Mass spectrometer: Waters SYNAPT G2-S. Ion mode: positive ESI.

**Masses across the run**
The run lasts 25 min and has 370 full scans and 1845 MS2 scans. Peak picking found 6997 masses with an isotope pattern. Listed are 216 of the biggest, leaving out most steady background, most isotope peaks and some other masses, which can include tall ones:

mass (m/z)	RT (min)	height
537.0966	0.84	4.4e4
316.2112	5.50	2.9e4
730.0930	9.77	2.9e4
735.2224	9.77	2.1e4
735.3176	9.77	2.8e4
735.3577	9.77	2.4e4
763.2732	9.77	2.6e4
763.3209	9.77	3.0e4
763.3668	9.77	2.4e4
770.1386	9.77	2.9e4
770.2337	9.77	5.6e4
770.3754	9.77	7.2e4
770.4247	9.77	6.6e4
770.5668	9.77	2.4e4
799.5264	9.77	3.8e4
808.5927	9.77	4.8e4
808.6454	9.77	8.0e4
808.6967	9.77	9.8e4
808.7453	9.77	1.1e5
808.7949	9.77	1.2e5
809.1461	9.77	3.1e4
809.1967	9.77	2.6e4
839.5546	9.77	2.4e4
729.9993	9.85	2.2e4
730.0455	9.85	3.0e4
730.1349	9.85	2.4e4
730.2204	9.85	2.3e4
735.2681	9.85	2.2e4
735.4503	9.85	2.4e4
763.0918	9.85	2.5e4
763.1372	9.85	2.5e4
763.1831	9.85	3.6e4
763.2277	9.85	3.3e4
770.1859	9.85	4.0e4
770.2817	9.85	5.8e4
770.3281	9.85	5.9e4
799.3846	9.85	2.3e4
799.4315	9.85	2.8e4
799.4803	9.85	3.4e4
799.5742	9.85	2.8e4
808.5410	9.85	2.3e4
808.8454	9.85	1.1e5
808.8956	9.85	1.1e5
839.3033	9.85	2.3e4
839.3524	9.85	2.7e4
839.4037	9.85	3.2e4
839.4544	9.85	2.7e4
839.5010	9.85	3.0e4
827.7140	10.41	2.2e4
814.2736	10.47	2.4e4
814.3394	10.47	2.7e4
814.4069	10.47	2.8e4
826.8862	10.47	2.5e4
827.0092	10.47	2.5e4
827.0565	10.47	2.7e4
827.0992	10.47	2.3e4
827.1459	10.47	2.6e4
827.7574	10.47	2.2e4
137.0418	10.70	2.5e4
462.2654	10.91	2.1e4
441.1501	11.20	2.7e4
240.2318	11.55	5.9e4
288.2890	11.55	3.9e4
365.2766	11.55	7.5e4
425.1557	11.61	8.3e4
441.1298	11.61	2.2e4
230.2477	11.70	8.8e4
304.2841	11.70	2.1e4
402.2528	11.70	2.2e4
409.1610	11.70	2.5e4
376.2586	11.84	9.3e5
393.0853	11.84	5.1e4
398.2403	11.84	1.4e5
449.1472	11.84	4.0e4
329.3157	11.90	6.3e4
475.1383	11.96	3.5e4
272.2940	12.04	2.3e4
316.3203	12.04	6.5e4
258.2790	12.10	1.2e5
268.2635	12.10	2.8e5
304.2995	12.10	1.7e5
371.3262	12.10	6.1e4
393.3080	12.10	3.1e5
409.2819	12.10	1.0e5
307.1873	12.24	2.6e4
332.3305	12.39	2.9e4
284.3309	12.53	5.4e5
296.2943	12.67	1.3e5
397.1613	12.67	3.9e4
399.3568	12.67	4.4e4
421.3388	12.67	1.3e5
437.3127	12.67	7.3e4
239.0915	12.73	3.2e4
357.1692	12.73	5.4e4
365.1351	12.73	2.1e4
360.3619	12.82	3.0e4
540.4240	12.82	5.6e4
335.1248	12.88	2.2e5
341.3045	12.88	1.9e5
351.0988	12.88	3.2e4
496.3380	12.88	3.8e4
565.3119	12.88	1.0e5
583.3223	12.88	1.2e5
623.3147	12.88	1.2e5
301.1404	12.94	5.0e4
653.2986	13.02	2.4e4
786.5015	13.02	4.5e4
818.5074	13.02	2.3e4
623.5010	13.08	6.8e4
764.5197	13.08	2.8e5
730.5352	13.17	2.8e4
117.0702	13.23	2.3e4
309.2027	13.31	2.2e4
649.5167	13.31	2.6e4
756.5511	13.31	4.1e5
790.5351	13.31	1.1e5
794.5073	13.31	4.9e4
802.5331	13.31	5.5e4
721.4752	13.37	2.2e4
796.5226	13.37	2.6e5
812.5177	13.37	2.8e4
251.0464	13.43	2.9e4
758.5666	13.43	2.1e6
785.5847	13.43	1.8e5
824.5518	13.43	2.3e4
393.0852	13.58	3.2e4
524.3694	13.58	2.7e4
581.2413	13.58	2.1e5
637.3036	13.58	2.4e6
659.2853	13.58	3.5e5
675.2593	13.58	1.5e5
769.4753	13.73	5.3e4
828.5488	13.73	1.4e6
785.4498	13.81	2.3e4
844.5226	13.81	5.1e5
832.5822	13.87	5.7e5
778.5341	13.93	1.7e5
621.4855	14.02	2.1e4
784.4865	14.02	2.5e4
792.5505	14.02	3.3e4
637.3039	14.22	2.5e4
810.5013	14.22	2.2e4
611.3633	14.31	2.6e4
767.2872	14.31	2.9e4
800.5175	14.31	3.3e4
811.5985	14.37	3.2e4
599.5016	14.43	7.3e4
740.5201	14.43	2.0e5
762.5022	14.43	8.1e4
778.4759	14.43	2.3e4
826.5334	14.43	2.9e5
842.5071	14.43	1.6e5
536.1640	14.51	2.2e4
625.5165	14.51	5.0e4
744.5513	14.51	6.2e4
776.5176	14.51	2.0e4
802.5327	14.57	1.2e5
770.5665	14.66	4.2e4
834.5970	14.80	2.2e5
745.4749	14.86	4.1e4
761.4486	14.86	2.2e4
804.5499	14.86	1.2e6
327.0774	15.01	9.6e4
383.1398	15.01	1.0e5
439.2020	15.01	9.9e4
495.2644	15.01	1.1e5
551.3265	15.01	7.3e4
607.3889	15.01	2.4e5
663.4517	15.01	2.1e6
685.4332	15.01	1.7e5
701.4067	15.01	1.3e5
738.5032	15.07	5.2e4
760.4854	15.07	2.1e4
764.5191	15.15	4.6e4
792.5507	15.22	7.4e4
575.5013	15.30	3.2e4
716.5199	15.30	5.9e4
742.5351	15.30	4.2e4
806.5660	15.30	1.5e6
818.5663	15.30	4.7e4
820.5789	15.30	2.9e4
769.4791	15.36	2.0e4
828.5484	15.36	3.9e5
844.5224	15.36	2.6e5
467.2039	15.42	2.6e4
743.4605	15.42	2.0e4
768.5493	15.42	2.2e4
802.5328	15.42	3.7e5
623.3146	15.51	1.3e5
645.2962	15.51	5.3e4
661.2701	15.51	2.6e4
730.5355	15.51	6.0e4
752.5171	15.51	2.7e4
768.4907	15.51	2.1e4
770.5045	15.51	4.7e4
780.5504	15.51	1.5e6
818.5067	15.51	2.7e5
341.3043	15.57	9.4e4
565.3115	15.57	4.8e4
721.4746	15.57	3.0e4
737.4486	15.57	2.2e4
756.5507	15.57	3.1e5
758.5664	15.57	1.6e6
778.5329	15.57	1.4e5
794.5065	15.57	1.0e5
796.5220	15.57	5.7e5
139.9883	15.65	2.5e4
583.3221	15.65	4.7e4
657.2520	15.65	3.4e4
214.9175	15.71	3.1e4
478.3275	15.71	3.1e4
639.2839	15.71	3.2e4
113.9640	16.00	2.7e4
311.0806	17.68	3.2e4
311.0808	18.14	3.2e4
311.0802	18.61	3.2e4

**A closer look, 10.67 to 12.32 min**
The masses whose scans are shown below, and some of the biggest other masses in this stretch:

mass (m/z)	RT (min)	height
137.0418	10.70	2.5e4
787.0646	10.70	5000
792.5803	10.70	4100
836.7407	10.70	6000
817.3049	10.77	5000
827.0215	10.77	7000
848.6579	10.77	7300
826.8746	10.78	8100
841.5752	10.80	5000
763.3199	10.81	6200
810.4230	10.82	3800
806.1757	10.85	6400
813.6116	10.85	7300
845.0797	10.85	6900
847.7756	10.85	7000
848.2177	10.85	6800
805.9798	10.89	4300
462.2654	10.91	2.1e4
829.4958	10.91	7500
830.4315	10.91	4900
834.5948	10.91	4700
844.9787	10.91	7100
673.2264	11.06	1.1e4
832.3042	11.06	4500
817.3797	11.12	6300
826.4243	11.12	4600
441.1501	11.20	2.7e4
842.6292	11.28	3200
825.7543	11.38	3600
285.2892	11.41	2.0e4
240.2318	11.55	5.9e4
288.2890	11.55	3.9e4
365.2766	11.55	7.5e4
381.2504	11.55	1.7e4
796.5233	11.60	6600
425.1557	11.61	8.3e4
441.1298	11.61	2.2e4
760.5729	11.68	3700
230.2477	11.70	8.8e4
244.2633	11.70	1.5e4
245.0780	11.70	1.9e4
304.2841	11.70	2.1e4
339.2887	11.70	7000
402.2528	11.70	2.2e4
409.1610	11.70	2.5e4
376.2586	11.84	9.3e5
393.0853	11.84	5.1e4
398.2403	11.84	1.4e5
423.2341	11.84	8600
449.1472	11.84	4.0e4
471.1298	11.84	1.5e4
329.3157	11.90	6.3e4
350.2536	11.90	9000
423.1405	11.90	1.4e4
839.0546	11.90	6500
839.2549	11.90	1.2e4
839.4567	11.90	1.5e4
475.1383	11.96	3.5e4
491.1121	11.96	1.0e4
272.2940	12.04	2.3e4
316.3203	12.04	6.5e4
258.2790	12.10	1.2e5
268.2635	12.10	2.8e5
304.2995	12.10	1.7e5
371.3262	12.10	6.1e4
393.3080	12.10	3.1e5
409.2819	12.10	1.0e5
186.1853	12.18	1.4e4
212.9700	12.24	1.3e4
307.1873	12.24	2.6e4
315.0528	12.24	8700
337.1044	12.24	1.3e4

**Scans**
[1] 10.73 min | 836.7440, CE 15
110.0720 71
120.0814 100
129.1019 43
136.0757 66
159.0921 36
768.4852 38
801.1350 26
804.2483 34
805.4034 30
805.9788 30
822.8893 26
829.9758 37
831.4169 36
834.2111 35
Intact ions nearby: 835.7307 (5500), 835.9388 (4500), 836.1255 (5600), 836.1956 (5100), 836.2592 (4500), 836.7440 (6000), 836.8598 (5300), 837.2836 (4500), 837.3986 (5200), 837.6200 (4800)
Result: No annotation. The spectrum may be mixed.

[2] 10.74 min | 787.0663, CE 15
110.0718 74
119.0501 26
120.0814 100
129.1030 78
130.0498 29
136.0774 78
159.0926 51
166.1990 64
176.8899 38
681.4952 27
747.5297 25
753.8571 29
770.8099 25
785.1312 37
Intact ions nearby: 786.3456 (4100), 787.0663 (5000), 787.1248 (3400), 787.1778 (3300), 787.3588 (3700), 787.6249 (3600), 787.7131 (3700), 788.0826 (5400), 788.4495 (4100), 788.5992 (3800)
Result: Unknown. The spectrum may be mixed.

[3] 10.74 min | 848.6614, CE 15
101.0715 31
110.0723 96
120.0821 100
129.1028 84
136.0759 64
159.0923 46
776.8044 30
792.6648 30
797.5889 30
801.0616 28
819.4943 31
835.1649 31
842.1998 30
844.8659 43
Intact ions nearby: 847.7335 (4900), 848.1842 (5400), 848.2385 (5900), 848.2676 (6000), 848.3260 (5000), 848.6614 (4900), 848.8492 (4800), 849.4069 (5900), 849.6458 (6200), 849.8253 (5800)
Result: No annotation. The spectrum may be mixed.

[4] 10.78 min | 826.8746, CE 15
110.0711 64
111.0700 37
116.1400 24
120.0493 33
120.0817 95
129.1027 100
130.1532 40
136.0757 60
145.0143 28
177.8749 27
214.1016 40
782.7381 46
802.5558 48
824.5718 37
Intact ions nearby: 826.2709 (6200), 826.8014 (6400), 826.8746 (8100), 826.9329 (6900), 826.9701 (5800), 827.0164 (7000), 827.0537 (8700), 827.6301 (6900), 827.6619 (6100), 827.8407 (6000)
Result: Not annotated. The spectrum may be mixed.

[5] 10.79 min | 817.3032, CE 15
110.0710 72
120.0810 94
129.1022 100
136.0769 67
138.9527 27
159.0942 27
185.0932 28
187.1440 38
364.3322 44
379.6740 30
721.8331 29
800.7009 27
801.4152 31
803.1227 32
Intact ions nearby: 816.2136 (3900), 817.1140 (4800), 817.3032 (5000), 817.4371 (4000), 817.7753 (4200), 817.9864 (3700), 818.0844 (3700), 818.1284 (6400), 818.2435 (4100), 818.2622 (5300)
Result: Unknown. The spectrum may be mixed.

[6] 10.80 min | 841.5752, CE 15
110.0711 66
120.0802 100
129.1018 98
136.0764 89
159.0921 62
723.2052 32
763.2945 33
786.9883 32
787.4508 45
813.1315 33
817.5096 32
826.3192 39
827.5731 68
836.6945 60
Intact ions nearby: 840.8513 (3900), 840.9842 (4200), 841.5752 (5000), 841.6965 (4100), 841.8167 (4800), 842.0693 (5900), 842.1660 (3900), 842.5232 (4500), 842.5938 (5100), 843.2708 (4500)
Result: Not annotated. The spectrum may be mixed.

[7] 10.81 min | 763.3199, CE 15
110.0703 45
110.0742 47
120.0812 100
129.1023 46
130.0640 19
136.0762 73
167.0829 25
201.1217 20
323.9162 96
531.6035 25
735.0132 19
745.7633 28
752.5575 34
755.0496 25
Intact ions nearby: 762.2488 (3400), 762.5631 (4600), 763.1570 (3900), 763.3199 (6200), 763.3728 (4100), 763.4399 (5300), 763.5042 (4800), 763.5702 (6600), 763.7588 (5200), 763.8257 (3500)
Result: Unassigned. The spectrum may be mixed.

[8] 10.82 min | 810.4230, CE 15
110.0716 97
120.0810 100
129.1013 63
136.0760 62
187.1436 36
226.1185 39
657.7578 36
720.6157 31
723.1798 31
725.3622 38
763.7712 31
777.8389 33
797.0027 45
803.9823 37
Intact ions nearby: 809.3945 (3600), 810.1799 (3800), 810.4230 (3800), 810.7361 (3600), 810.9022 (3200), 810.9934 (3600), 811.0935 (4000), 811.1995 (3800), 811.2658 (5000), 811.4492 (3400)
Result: Not annotated. The spectrum may be mixed.

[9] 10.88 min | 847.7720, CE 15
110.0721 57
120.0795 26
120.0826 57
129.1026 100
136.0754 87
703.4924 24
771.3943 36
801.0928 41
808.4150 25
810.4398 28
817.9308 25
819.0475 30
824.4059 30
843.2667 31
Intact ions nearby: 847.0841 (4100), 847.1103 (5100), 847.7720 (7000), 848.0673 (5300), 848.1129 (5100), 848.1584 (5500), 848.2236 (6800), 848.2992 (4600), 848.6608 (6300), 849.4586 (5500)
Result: No annotation. The spectrum may be mixed.

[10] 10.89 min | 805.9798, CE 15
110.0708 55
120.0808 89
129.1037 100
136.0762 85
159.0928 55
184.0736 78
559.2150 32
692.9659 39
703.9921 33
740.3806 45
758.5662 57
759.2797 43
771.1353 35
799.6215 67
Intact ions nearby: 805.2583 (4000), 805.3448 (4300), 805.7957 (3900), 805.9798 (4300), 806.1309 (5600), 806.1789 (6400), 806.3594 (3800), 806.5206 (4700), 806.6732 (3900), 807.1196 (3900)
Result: Unassigned. The spectrum may be mixed.

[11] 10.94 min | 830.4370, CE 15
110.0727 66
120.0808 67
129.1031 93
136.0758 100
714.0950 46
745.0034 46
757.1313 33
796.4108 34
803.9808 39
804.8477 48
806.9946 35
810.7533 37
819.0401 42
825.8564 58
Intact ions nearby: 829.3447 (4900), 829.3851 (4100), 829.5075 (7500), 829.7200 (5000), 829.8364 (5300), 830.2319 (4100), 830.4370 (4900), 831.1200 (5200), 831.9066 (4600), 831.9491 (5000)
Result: Unknown. The spectrum may be mixed.

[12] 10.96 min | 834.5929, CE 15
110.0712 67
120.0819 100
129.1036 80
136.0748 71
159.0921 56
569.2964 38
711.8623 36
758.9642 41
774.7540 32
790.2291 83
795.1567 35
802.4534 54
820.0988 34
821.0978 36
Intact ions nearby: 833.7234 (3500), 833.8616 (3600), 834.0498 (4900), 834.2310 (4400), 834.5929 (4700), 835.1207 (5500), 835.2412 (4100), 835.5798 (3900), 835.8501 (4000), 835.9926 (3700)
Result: Unassigned. The spectrum may be mixed.

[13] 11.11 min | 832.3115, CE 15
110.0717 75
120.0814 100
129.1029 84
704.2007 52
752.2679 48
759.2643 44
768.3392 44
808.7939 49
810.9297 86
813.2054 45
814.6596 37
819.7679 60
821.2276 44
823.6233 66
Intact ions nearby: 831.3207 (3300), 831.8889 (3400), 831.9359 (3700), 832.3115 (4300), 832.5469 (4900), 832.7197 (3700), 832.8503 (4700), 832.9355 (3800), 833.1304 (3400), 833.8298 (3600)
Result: Unknown. The spectrum may be mixed.

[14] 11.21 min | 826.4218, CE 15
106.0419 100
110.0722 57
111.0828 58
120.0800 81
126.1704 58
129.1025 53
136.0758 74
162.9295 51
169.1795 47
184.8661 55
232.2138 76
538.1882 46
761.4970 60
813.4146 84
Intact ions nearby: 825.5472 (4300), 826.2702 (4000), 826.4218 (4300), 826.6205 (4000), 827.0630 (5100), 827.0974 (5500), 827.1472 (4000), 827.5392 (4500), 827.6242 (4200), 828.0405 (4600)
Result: No confident match or formula. The spectrum may be mixed.

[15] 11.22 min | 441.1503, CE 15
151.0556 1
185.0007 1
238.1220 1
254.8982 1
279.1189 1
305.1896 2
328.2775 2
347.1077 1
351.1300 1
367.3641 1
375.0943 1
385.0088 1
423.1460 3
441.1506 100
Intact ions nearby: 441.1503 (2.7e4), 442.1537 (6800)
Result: Best ion formula, uncertain: C22H26NaO8+. This scan alone may not settle the call.

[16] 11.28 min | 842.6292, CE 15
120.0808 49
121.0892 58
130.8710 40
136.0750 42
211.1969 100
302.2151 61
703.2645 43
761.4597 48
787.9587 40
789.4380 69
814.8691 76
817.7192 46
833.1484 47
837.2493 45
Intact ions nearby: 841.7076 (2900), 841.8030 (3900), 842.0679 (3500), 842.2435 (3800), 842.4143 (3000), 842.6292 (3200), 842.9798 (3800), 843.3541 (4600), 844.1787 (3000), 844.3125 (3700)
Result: Not annotated. The spectrum may be mixed.

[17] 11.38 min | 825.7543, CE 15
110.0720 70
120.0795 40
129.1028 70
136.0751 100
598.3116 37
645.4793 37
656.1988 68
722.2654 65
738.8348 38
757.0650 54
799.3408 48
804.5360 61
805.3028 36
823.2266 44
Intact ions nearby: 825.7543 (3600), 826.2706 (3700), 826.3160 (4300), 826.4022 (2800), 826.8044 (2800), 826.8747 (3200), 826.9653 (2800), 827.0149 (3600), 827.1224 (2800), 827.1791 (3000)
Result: No annotation. The spectrum may be mixed.

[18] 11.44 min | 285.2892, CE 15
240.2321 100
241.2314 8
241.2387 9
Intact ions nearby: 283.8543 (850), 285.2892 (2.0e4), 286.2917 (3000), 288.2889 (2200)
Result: Best ion formula, uncertain: C17H37N2O+. Confidence 0.74.
Chance of each structure for C17H36N2O [M+H]+: N-[3-(Dimethylamino)propyl]dodecanamide, CCCCCCCCCCCC(=O)NCCCN(C)C (0.13); N-[2-(dimethylamino)ethyl]tridecanamide, CCCCCCCCCCCCC(=O)NCCN(C)C (0.09); N-[3-(ethylamino)propyl]dodecanamide, CCCCCCCCCCCC(=O)NCCCNCC (0.03); other (0.75)
Peak assignments: 240.2321 C15H30NO+ (loss of C2H7N)

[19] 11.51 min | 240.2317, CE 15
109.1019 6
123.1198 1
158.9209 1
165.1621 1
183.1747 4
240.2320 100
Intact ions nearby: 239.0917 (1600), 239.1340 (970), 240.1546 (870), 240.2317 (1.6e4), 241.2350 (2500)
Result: Ion formula C15H30NO+; adduct and structure open. Confidence 0.99.
Peak assignments: 109.1019 C8H13+; 183.1747 C12H23O+ (loss of C3H7N); 240.2320 C15H30NO+ (precursor)

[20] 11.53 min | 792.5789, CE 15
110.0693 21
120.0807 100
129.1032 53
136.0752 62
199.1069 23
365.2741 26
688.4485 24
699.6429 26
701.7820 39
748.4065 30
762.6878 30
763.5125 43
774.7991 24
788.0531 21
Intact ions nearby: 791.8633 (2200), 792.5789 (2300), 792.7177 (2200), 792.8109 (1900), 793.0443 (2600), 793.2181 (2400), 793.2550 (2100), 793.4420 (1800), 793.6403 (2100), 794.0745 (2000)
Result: Not annotated. The spectrum may be mixed.

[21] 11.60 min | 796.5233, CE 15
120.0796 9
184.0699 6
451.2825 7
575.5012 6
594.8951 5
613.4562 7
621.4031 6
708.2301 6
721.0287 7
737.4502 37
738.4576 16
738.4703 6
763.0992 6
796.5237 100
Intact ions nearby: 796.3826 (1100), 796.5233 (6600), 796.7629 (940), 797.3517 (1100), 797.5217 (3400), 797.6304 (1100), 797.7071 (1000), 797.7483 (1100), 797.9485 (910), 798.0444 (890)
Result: Best ion formula, uncertain: C42H80KNO8P+. This ion alone may not settle the call. The spectrum may be mixed.

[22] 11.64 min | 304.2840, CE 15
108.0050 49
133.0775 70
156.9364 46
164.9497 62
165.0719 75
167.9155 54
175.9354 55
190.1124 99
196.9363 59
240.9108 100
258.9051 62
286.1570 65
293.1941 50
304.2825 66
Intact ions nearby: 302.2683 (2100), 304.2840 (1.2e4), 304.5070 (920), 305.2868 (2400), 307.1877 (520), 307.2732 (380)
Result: No annotation.

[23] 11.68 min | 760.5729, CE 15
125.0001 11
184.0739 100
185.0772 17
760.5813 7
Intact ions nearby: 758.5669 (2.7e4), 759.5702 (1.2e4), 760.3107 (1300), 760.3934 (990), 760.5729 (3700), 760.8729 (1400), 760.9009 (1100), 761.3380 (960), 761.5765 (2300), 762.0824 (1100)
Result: Probably PC 34:2, C42H80NO8P, as [M+H]+. What was isolated is the M+2 isotope of that ion. Confidence 0.85. The spectrum may be mixed.

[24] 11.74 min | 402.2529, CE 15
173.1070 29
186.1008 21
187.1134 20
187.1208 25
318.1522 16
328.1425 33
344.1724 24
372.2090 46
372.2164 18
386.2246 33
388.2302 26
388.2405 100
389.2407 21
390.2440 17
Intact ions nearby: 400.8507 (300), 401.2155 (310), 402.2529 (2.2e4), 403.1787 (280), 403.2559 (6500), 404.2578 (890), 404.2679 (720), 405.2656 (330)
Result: Unknown.

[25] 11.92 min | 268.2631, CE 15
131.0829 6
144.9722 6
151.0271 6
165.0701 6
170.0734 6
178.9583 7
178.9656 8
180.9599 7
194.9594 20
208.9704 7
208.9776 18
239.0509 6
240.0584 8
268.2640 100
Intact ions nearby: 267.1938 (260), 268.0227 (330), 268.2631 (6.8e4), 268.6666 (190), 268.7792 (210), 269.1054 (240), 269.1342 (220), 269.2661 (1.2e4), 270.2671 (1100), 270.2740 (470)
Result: Ion formula C17H34NO+; adduct and structure open. This scan alone may not settle the call.

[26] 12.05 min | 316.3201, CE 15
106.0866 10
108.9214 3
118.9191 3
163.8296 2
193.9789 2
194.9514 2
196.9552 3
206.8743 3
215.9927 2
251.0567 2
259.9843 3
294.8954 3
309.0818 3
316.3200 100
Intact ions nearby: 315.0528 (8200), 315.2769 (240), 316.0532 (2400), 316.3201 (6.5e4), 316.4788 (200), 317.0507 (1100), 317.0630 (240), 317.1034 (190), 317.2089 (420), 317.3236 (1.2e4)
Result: Best ion formula, uncertain: C19H42NO2+.

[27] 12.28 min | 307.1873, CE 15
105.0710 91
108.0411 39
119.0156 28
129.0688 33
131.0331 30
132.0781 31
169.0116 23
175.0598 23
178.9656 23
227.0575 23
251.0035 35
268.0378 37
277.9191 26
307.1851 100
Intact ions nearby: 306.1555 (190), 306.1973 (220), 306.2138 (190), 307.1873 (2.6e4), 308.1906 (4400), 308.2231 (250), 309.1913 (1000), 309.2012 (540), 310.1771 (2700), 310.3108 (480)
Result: Unassigned.

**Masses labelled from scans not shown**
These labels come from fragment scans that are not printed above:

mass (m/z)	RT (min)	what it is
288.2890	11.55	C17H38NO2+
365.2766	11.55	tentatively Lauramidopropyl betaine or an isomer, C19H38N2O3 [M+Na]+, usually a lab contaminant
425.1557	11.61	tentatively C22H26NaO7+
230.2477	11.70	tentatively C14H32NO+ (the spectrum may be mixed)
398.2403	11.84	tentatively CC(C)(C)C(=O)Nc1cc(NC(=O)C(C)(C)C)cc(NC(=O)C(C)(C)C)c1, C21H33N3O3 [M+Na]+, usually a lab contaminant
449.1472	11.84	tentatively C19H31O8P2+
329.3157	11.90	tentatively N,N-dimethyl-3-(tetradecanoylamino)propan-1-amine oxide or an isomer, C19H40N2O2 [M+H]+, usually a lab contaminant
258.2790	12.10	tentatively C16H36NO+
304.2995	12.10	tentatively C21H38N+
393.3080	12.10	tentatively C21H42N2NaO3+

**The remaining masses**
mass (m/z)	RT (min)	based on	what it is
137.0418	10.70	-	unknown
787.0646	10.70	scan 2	unknown
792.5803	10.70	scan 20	unknown
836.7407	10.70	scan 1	unknown
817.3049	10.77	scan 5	unknown
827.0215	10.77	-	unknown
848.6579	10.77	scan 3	unknown
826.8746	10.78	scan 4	unknown
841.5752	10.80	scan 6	unknown
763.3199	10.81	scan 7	unknown
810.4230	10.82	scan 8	unknown
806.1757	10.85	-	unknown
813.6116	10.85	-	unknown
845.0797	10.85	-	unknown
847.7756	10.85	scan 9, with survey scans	probably an isotope peak of 847.2751
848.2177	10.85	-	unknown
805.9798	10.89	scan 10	unknown
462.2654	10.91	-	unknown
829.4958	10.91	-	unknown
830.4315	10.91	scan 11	unknown
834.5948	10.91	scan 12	unknown
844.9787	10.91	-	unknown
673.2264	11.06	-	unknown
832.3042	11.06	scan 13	unknown
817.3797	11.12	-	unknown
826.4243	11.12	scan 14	unknown
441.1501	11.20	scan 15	tentatively C22H26NaO8+
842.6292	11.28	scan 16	unknown
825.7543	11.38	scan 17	unknown
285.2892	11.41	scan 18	tentatively C17H37N2O+
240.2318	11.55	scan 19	C15H30NO+
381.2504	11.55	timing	probably [M+K]+ of the molecule that gives 365.2766 (tentatively Lauramidopropyl betaine or an isomer), usually a lab contaminant
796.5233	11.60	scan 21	tentatively C42H80KNO8P+ (the spectrum may be mixed)
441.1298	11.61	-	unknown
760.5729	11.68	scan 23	perhaps an isotope peak of C42H81NO8P+
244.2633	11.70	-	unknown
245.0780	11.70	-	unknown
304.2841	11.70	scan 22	unknown
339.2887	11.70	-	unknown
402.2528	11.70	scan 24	unknown
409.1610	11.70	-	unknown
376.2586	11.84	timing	probably [M+H]+ of the molecule that gives 398.2403 (C21H33N3O3), usually a lab contaminant
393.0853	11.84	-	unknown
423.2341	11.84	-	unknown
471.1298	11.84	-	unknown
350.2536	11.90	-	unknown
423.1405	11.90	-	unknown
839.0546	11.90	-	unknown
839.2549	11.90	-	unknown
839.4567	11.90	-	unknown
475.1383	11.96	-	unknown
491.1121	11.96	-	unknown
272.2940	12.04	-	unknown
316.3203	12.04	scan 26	tentatively C19H42NO2+
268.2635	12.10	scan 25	probably C17H34NO+
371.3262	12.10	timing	probably [M+H]+ of the molecule that gives 393.3080 (tentatively C21H42N2O3)
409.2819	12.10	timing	probably [M+K]+ of the molecule that gives 393.3080 (tentatively C21H42N2O3)
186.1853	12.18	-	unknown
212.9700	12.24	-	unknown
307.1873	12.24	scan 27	unknown
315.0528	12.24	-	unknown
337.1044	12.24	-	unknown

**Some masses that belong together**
- At 11.55 min, 2 masses probably come from one molecule, tentatively Lauramidopropyl betaine or an isomer (C19H38N2O3), usually a lab contaminant: 365.2766 [M+Na]+ and 381.2504 [M+K]+.
- At 11.84 min, 2 masses probably come from one molecule, tentatively CC(C)(C)C(=O)Nc1cc(NC(=O)C(C)(C)C)cc(NC(=O)C(C)(C)C)c1 (C21H33N3O3), usually a lab contaminant: 398.2403 [M+Na]+ and 376.2586 [M+H]+.
- At 12.10 min, 3 masses probably come from one molecule, C21H42N2O3: 393.3080 [M+Na]+, 371.3262 [M+H]+ and 409.2819 [M+K]+.